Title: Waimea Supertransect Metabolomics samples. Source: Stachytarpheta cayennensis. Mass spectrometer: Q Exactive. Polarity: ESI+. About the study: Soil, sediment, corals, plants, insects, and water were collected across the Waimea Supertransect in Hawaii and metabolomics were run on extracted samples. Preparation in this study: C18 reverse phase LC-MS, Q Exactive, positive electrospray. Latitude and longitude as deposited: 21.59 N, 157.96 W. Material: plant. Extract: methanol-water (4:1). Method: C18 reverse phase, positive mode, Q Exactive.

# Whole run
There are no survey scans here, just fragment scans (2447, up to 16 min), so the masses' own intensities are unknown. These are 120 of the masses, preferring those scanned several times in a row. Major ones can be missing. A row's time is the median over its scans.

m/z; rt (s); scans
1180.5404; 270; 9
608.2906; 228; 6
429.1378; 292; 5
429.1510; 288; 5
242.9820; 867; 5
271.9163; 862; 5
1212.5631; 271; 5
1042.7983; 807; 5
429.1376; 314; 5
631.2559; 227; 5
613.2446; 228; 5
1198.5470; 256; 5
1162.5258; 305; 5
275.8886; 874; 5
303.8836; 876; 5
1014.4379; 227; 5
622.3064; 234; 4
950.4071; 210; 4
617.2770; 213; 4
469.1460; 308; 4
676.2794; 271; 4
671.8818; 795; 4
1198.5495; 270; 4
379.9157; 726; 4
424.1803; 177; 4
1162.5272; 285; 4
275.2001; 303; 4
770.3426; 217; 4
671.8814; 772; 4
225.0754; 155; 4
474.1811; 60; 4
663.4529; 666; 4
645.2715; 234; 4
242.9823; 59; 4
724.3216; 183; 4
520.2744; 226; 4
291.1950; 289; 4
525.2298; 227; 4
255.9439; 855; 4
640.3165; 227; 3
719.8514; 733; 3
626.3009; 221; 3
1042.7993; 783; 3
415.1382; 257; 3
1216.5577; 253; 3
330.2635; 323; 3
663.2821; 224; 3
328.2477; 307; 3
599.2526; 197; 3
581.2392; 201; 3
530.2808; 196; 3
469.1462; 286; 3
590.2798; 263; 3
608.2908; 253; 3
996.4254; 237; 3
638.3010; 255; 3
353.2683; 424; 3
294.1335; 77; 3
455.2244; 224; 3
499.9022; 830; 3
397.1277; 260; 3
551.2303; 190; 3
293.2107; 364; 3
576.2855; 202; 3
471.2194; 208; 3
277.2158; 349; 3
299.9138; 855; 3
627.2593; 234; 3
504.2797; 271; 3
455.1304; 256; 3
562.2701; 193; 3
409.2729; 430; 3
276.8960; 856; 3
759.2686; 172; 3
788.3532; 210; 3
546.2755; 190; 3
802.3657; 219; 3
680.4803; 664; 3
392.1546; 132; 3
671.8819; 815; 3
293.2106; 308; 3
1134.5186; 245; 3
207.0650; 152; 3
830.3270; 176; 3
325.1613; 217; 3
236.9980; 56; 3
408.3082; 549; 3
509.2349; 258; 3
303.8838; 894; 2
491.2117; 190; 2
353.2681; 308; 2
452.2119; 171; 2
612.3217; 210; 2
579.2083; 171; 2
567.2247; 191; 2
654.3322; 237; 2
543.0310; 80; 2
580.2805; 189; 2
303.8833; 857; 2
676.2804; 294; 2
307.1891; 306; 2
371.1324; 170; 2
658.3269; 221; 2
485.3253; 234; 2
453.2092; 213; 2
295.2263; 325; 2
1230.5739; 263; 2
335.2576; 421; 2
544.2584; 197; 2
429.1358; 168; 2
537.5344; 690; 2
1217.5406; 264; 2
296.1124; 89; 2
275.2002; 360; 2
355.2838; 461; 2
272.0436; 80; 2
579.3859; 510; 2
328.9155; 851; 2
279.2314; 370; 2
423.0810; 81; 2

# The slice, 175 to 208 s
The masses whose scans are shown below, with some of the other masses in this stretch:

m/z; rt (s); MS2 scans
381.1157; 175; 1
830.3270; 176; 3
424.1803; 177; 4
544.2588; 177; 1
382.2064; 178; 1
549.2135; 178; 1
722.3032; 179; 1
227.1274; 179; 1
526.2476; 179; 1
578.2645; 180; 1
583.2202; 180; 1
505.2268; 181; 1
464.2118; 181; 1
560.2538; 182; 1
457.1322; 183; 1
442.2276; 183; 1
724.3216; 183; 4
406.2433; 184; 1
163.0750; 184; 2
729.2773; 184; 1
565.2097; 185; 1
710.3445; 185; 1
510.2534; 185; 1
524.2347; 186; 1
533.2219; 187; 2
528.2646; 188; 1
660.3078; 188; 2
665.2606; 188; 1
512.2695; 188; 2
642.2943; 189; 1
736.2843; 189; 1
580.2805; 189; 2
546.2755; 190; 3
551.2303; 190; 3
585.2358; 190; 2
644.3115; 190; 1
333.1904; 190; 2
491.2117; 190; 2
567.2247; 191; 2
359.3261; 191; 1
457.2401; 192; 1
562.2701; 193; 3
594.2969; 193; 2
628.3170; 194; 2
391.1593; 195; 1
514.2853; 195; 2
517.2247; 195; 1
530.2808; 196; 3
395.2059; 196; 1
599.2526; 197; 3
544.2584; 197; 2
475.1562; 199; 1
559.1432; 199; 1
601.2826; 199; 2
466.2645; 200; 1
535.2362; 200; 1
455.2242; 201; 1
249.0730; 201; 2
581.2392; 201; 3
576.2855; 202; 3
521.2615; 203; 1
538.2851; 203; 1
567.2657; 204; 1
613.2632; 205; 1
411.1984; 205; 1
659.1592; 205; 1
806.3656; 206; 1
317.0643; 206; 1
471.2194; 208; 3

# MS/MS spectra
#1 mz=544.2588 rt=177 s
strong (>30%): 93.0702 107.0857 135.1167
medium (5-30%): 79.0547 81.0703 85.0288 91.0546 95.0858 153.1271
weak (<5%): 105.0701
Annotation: Ion formula C22H42NO14+; adduct and structure open. This ion alone may not settle the call. Confidence 0.94.
Fragment ions: 153.1271 C10H17O+; 135.1167 C10H15+; 107.0857 C8H11+; 105.0701 C8H9+; 95.0858 C7H11+; 93.0702 C7H9+; 91.0546 C7H7+; 85.0288 C4H5O2+; 81.0703 C6H9+; 79.0547 C6H7+

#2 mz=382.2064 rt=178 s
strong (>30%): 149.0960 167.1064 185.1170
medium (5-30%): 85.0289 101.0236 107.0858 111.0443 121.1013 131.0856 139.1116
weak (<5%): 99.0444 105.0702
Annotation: Level 3: related to the [M+NH4]+ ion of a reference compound, CC1=C(COC2OC(CO)C(O)C(O)C2O)C(C(CO)C(=O)O)CC1, with +H2 (+2.0157 Da). 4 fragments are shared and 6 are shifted. So [M+NH4]+ of C16H28O9. The formula is firmer than the structure.
Fragment ions: 185.1170 C10H17O3+; 167.1064 C10H15O2+; 149.0960 C10H13O+; 139.1116 C9H15O+; 121.1013 C9H13+; 107.0858 C8H11+; 105.0702 C8H9+

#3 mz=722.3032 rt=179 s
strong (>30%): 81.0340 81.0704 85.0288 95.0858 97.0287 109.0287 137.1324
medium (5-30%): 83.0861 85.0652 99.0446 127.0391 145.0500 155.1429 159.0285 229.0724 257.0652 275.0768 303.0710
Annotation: Fragments with one fitting formula: 155.1429 C10H19O+, 145.0500 C6H9O4+, 137.1324 C10H17+, 127.0391 C6H7O3+, 109.0287 C6H5O2+, 99.0446 C5H7O2+, 97.0287 C5H5O2+, 95.0858 C7H11+, 85.0652 C5H9O+, 85.0288 C4H5O2+, 83.0861 C6H11+, 81.0704 C6H9+, 81.0340 C5H5O+.

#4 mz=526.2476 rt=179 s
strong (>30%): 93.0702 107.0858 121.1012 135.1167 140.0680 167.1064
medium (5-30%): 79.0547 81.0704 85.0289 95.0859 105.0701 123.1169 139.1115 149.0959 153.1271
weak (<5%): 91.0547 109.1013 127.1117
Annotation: C22H40NO13+; most likely C22H36O13 as [M+NH4]+. No structure assigned. Confidence 1.00.
Fragment ions: 167.1064 C10H15O2+; 153.1271 C10H17O+; 149.0959 C10H13O+; 139.1115 C9H15O+; 135.1167 C10H15+; 127.1117 C8H15O+; 123.1169 C9H15+; 121.1012 C9H13+; 109.1013 C8H13+; 107.0858 C8H11+; 105.0701 C8H9+; 95.0859 C7H11+; 93.0702 C7H9+; 91.0547 C7H7+; 85.0289 C4H5O2+; 81.0704 C6H9+; 79.0547 C6H7+

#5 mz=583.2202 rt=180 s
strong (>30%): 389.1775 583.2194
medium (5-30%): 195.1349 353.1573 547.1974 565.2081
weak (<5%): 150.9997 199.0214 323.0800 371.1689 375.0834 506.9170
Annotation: Ion formula probably C22H40NaO16+. This ion alone may not settle the call. Confidence 0.75.
Fragment ions: 583.2194 C22H40NaO16+ precursor; 389.1775 C16H30NaO9+; 371.1689 C16H28NaO8+; 353.1573 C16H26NaO7+; 199.0214 C6H8NaO6+; 195.1349 C10H20NaO2+; 150.9997 C5H4NaO4+

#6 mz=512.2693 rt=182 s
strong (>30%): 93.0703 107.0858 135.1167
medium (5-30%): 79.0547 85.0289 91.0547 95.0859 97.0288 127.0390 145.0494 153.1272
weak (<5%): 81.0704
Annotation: C22H42NO12+; most likely C22H38O12 as [M+NH4]+. No structure assigned. Confidence 0.99.
Fragment ions: 153.1272 C10H17O+; 145.0494 C6H9O4+; 135.1167 C10H15+; 127.0390 C6H7O3+; 107.0858 C8H11+; 97.0288 C5H5O2+; 95.0859 C7H11+; 93.0703 C7H9+; 91.0547 C7H7+; 85.0289 C4H5O2+; 81.0704 C6H9+; 79.0547 C6H7+

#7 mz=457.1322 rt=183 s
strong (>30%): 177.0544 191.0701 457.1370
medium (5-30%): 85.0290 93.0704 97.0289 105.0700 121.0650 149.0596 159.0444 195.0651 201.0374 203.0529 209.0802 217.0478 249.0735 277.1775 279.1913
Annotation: C18H26NaO12+; most likely C18H26O12 as [M+Na]+. No structure assigned. Confidence 0.97. Class: Prenol lipids.
Fragment ions: 457.1370 C18H26NaO12+ precursor; 249.0735 C11H14NaO5+; 217.0478 C10H10NaO4+; 209.0802 C11H13O4+; 203.0529 C6H12NaO6+; 201.0374 C6H10NaO6+; 195.0651 C10H11O4+; 191.0701 C11H11O3+; 177.0544 C10H9O3+; 159.0444 C10H7O2+; 149.0596 C9H9O2+; 121.0650 C8H9O+; 105.0700 C8H9+; 97.0289 C5H5O2+; 93.0704 C7H9+; 85.0290 C4H5O2+

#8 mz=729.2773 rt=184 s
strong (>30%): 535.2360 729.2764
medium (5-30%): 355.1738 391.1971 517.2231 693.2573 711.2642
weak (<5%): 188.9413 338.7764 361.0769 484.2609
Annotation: Mass differences fit 2 H2O to 693.2573. Candidate ion formulas, none certain: C35H47ClN2NaO11+ 0.16.

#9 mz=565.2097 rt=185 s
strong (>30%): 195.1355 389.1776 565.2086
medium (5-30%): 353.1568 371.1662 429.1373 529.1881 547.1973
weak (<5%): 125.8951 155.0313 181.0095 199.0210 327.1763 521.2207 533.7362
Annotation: C22H38NaO15+; most likely C22H38O15 as [M+Na]+. No structure assigned. Confidence 0.79.
Fragment ions: 565.2086 C22H38NaO15+ precursor; 521.2207 C21H38NaO13+ (loss of CO2); 429.1373 C17H26NaO11+; 389.1776 C16H30NaO9+; 353.1568 C16H26NaO7+; 199.0210 C6H8NaO6+; 195.1355 C10H20NaO2+; 155.0313 C5H8NaO4+

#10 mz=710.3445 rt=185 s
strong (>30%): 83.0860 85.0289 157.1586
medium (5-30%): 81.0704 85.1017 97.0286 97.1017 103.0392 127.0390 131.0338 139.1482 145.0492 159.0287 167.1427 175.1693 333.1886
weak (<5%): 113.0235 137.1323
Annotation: Fragments with one fitting formula: 167.1427 C11H19O+, 159.0287 C6H7O5+, 157.1586 C10H21O+, 139.1482 C10H19+, 131.0338 C5H7O4+, 127.0390 C6H7O3+, 103.0392 C4H7O3+, 97.1017 C7H13+, 97.0286 C5H5O2+, 85.1017 C6H13+, 85.0289 C4H5O2+, 83.0860 C6H11+, 81.0704 C6H9+.

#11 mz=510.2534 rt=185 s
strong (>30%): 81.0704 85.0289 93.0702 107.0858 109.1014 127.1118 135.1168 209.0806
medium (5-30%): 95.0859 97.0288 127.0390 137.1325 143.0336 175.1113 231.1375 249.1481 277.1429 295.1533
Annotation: C22H40NO12+; most likely C22H36O12 as [M+NH4]+. No structure assigned. Confidence 0.94.
Fragment ions: 277.1429 C16H21O4+; 249.1481 C15H21O3+; 231.1375 C15H19O2+; 209.0806 C11H13O4+; 175.1113 C12H15O+; 143.0336 C6H7O4+; 137.1325 C10H17+; 135.1168 C10H15+; 127.1118 C8H15O+; 127.0390 C6H7O3+; 109.1014 C8H13+; 107.0858 C8H11+; 97.0288 C5H5O2+; 95.0859 C7H11+; 93.0702 C7H9+; 85.0289 C4H5O2+; 81.0704 C6H9+

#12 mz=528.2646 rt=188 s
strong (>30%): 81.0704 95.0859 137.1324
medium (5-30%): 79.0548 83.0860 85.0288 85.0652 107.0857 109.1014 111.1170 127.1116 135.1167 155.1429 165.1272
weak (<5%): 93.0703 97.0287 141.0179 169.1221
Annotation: C22H42NO13+; most likely C22H38O13 as [M+NH4]+. No structure assigned. Confidence 0.99.
Fragment ions: 169.1221 C10H17O2+; 165.1272 C11H17O+; 155.1429 C10H19O+; 141.0179 C6H5O4+; 137.1324 C10H17+; 135.1167 C10H15+; 127.1116 C8H15O+; 111.1170 C8H15+; 109.1014 C8H13+; 107.0857 C8H11+; 97.0287 C5H5O2+; 95.0859 C7H11+; 93.0703 C7H9+; 85.0652 C5H9O+; 85.0288 C4H5O2+; 83.0860 C6H11+; 81.0704 C6H9+; 79.0548 C6H7+

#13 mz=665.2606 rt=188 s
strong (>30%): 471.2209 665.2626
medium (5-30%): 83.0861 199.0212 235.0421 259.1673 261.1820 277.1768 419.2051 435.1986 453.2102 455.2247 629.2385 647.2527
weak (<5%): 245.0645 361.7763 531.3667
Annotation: C32H40F3N4O6S+ fits the precursor's mass; [M+H]+ of C32H39F3N4O6S. Structure not assigned.
Fragment ions: 665.2626 C32H40F3N4O6S+ precursor; 647.2527 C32H38F3N4O5S+ (loss of H2O); 629.2385 C32H37F2N3O6S+•; 259.1673 C15H22F3+; 83.0861 C6H11+

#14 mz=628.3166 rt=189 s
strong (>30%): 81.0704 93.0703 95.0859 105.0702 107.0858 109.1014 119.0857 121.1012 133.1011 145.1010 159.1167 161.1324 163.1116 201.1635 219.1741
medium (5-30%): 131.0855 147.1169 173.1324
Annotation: C27H50NO15+; most likely C27H46O15 as [M+NH4]+. No structure assigned. Confidence 0.98.
Fragment ions: 219.1741 C15H23O+; 201.1635 C15H21+; 173.1324 C13H17+; 163.1116 C11H15O+; 161.1324 C12H17+; 159.1167 C12H15+; 147.1169 C11H15+; 145.1010 C11H13+; 133.1011 C10H13+; 131.0855 C10H11+; 121.1012 C9H13+; 119.0857 C9H11+; 109.1014 C8H13+; 107.0858 C8H11+; 105.0702 C8H9+; 95.0859 C7H11+; 93.0703 C7H9+; 81.0704 C6H9+

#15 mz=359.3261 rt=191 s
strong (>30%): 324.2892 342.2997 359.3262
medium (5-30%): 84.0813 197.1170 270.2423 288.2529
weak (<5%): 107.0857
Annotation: C20H43N2O3+; most likely C20H42N2O3 as [M+H]+. No structure assigned. Confidence 0.95.
Fragment ions: 359.3262 C20H43N2O3+ precursor; 342.2997 C20H40NO3+ (loss of NH3); 324.2892 C20H38NO2+ (loss of H2O + NH3); 288.2529 C16H34NO3+ (loss of C4H9N); 270.2423 C16H32NO2+ (loss of C4H11NO); 197.1170 C11H17O3+; 107.0857 C8H11+; 84.0813 C5H10N+

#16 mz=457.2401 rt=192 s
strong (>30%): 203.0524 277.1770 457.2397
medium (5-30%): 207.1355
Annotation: C21H38NaO9+; most likely C21H38O9 as [M+Na]+. No structure assigned. Confidence 0.99. Class: Prenol lipids.
Fragment ions: 457.2397 C21H38NaO9+ precursor; 277.1770 C15H26NaO3+; 207.1355 C11H20NaO2+; 203.0524 C6H12NaO6+

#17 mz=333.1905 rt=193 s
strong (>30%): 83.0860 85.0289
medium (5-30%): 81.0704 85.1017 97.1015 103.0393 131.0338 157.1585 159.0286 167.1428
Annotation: C16H29O7+; most likely C16H28O7 as [M+H]+. No structure assigned. Confidence 0.77.
Fragment ions: 167.1428 C11H19O+; 159.0286 C6H7O5+; 157.1585 C10H21O+; 131.0338 C5H7O4+; 103.0393 C4H7O3+; 97.1015 C7H13+; 85.1017 C6H13+; 85.0289 C4H5O2+; 83.0860 C6H11+; 81.0704 C6H9+

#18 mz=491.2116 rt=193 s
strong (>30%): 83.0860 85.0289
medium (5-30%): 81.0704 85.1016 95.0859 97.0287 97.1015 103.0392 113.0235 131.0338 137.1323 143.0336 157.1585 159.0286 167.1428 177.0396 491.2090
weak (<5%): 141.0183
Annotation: Ion formula probably C22H35O12+. Confidence 0.80.
Fragment ions: 491.2090 C22H35O12+ precursor; 177.0396 C6H9O6+; 167.1428 C11H19O+; 159.0286 C6H7O5+; 157.1585 C10H21O+; 143.0336 C6H7O4+; 141.0183 C6H5O4+; 137.1323 C10H17+; 131.0338 C5H7O4+; 113.0235 C5H5O3+; 103.0392 C4H7O3+; 97.1015 C7H13+; 97.0287 C5H5O2+; 95.0859 C7H11+; 85.1016 C6H13+; 85.0289 C4H5O2+; 83.0860 C6H11+; 81.0704 C6H9+

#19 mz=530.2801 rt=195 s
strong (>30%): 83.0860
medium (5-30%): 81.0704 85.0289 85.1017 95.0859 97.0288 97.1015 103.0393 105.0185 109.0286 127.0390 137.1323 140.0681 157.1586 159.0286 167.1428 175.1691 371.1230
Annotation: C22H44NO13+; most likely C22H40O13 as [M+NH4]+. No structure assigned. Confidence 0.93. Class: Fatty Acyls.
Fragment ions: 175.1691 C10H23O2+; 167.1428 C11H19O+; 159.0286 C6H7O5+; 157.1586 C10H21O+; 137.1323 C10H17+; 127.0390 C6H7O3+; 109.0286 C6H5O2+; 105.0185 C3H5O4+; 103.0393 C4H7O3+; 97.1015 C7H13+; 97.0288 C5H5O2+; 95.0859 C7H11+; 85.1017 C6H13+; 85.0289 C4H5O2+; 83.0860 C6H11+; 81.0704 C6H9+

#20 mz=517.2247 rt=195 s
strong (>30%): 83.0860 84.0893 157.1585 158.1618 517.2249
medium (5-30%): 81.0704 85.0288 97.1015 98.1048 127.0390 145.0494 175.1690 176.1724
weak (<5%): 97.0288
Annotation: C22H38NaO12+; most likely C22H38O12 as [M+Na]+. No structure assigned. A better scan would help confirm this. Confidence 0.89.
Fragment ions: 517.2249 C22H38NaO12+ precursor; 175.1690 C10H23O2+; 157.1585 C10H21O+; 145.0494 C6H9O4+; 127.0390 C6H7O3+; 97.1015 C7H13+; 97.0288 C5H5O2+; 85.0288 C4H5O2+; 83.0860 C6H11+; 81.0704 C6H9+

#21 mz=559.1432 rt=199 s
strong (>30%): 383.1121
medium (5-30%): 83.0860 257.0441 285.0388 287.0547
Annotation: Ion formula C27H27O13+; adduct and structure open. Confidence 0.96.
Fragment ions: 383.1121 C21H19O7+; 287.0547 C15H11O6+; 285.0388 C15H9O6+; 257.0441 C14H9O5+; 83.0860 C6H11+

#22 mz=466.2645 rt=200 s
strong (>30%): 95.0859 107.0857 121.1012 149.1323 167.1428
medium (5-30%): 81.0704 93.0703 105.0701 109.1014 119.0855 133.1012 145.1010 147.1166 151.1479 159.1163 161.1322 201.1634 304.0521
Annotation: C21H40NO10+; most likely C21H36O10 as [M+NH4]+. No structure assigned. Confidence 0.99.
Fragment ions: 201.1634 C15H21+; 167.1428 C11H19O+; 161.1322 C12H17+; 159.1163 C12H15+; 151.1479 C11H19+; 149.1323 C11H17+; 147.1166 C11H15+; 145.1010 C11H13+; 133.1012 C10H13+; 121.1012 C9H13+; 119.0855 C9H11+; 109.1014 C8H13+; 107.0857 C8H11+; 105.0701 C8H9+; 95.0859 C7H11+; 93.0703 C7H9+; 81.0704 C6H9+

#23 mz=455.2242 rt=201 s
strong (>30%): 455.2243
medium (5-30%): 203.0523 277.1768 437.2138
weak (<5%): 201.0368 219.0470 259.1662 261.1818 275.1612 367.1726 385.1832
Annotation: C21H36NaO9+; most likely C21H36O9 as [M+Na]+. No structure assigned. Confidence 0.99.
Fragment ions: 455.2243 C21H36NaO9+ precursor; 437.2138 C21H34NaO8+ (loss of H2O); 385.1832 C17H30NaO8+ (loss of C4H6O); 367.1726 C17H28NaO7+ (loss of C4H8O2); 277.1768 C15H26NaO3+; 275.1612 C15H24NaO3+; 261.1818 C15H26NaO2+; 259.1662 C15H24NaO2+; 219.0470 C6H12NaO7+; 203.0523 C6H12NaO6+; 201.0368 C6H10NaO6+

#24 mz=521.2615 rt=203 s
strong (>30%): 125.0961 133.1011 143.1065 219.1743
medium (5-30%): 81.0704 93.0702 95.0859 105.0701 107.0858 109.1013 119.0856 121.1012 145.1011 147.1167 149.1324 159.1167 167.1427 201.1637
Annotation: Fragments with one fitting formula: 167.1427 C11H19O+, 159.1167 C12H15+, 149.1324 C11H17+, 147.1167 C11H15+, 145.1011 C11H13+, 143.1065 C8H15O2+, 133.1011 C10H13+, 125.0961 C8H13O+, 121.1012 C9H13+, 119.0856 C9H11+, 109.1013 C8H13+, 107.0858 C8H11+, 105.0701 C8H9+, 95.0859 C7H11+, 93.0702 C7H9+, 81.0704 C6H9+.

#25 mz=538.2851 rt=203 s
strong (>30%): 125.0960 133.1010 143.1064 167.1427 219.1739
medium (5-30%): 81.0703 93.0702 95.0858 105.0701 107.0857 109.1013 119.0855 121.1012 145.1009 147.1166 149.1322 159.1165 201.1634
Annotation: C24H44NO12+; most likely C24H40O12 as [M+NH4]+. No structure assigned. Confidence 0.83.
Fragment ions: 219.1739 C15H23O+; 201.1634 C15H21+; 167.1427 C11H19O+; 159.1165 C12H15+; 149.1322 C11H17+; 147.1166 C11H15+; 145.1009 C11H13+; 143.1064 C8H15O2+; 133.1010 C10H13+; 125.0960 C8H13O+; 121.1012 C9H13+; 119.0855 C9H11+; 109.1013 C8H13+; 107.0857 C8H11+; 105.0701 C8H9+; 95.0858 C7H11+; 93.0702 C7H9+; 81.0703 C6H9+

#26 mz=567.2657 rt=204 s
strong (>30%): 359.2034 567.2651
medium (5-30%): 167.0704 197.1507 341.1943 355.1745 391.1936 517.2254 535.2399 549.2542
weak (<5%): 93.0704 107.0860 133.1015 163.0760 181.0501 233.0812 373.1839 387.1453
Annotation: Mass differences fit CH4O to 535.2399. Fragments with one fitting formula: 167.0704 C9H11O3+.

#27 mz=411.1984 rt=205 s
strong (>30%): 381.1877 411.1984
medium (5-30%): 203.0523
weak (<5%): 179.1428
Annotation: C19H32NaO8+; most likely C19H32O8 as [M+Na]+. No structure assigned. Confidence 0.97.
Fragment ions: 411.1984 C19H32NaO8+ precursor; 381.1877 C18H30NaO7+ (loss of CH2O); 203.0523 C6H12NaO6+; 179.1428 C12H19O+

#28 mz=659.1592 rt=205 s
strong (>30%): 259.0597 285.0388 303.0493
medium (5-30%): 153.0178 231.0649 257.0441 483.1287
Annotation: C31H31O16+ fits the precursor's mass; [M+H]+ of C31H30O16. Structure not assigned.
Fragment ions: 483.1287 C25H23O10+; 303.0493 C15H11O7+; 285.0388 C15H9O6+; 259.0597 C14H11O5+; 257.0441 C14H9O5+; 231.0649 C13H11O4+; 153.0178 C7H5O4+

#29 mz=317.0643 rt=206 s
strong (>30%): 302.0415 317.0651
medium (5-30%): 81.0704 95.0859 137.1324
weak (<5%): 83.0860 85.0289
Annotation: Fragments with one fitting formula: 95.0859 C7H11+, 83.0860 C6H11+, 81.0704 C6H9+. Candidate ion formulas, none certain: C16H13O7+ 0.35.

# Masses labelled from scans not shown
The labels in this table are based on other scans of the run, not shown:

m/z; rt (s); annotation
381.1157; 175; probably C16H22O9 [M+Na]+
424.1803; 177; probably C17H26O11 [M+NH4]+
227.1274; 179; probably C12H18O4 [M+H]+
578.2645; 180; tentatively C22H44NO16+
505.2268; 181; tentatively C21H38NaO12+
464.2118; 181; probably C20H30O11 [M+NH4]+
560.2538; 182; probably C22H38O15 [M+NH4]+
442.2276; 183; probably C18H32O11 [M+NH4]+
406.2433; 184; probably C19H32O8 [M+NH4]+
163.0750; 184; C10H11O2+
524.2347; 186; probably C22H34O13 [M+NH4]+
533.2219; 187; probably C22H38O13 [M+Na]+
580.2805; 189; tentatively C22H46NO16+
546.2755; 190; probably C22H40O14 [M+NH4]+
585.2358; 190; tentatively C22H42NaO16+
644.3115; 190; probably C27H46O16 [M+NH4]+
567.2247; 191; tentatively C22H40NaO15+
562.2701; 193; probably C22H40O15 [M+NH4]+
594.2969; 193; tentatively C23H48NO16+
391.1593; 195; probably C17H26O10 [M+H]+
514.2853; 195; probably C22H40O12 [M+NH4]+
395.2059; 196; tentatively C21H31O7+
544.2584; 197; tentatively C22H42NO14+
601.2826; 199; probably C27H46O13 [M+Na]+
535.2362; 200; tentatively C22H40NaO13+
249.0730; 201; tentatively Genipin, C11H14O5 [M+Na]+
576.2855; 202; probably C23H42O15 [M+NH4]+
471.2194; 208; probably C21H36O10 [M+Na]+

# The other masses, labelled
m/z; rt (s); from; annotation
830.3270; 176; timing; probably [2M+NH4]+ of the molecule that gives 424.1803 (C17H26O11)
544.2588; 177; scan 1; probably C22H42NO14+
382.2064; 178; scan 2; probably C16H28O9 [M+NH4]+
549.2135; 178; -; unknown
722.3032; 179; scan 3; unknown
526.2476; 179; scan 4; probably C22H36O13 [M+NH4]+
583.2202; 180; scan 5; tentatively C22H40NaO16+
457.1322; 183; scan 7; probably C18H26O12 [M+Na]+
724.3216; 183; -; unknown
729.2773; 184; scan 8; unknown
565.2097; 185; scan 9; probably C22H38O15 [M+Na]+
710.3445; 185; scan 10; unknown
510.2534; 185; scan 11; probably C22H36O12 [M+NH4]+
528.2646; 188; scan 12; probably C22H38O13 [M+NH4]+
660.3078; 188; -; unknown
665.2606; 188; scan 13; probably C32H39F3N4O6S [M+H]+
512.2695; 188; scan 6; probably C22H38O12 [M+NH4]+
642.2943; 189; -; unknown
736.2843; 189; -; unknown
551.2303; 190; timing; probably [M+Na]+ of the molecule that gives 546.2755 (C22H40O14)
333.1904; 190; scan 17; probably C16H28O7 [M+H]+
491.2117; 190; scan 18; tentatively C22H35O12+
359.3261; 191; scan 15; probably C20H42N2O3 [M+H]+
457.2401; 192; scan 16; probably C21H38O9 [M+Na]+
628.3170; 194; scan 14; probably C27H46O15 [M+NH4]+
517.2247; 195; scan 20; probably C22H38O12 [M+Na]+
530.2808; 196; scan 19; probably C22H40O13 [M+NH4]+
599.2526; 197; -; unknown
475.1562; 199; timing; probably [2M+Na]+ of the molecule that gives 249.0730 (tentatively Genipin)
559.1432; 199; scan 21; C27H27O13+
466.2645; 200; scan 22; probably C21H36O10 [M+NH4]+
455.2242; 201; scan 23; probably C21H36O9 [M+Na]+
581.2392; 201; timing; probably [M+Na]+ of the molecule that gives 576.2855 (C23H42O15)
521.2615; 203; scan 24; unknown
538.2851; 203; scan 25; probably C24H40O12 [M+NH4]+
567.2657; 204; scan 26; unknown
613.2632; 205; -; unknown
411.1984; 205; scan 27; probably C19H32O8 [M+Na]+
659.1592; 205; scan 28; probably C31H30O16 [M+H]+
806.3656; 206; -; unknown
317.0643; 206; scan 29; unknown

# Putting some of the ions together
- At 177 s, 2 masses probably come from one molecule, C17H26O11: 424.1803 [M+NH4]+ and 830.3270 [2M+NH4]+.
- At 190 s, 2 masses probably come from one molecule, C22H40O14: 546.2755 [M+NH4]+ and 551.2303 [M+Na]+.
- At 201 s, 2 masses probably come from one molecule, tentatively Genipin (C11H14O5): 249.0730 [M+Na]+ and 475.1562 [2M+Na]+.
- At 202 s, 2 masses probably come from one molecule, C23H42O15: 576.2855 [M+NH4]+ and 581.2392 [M+Na]+.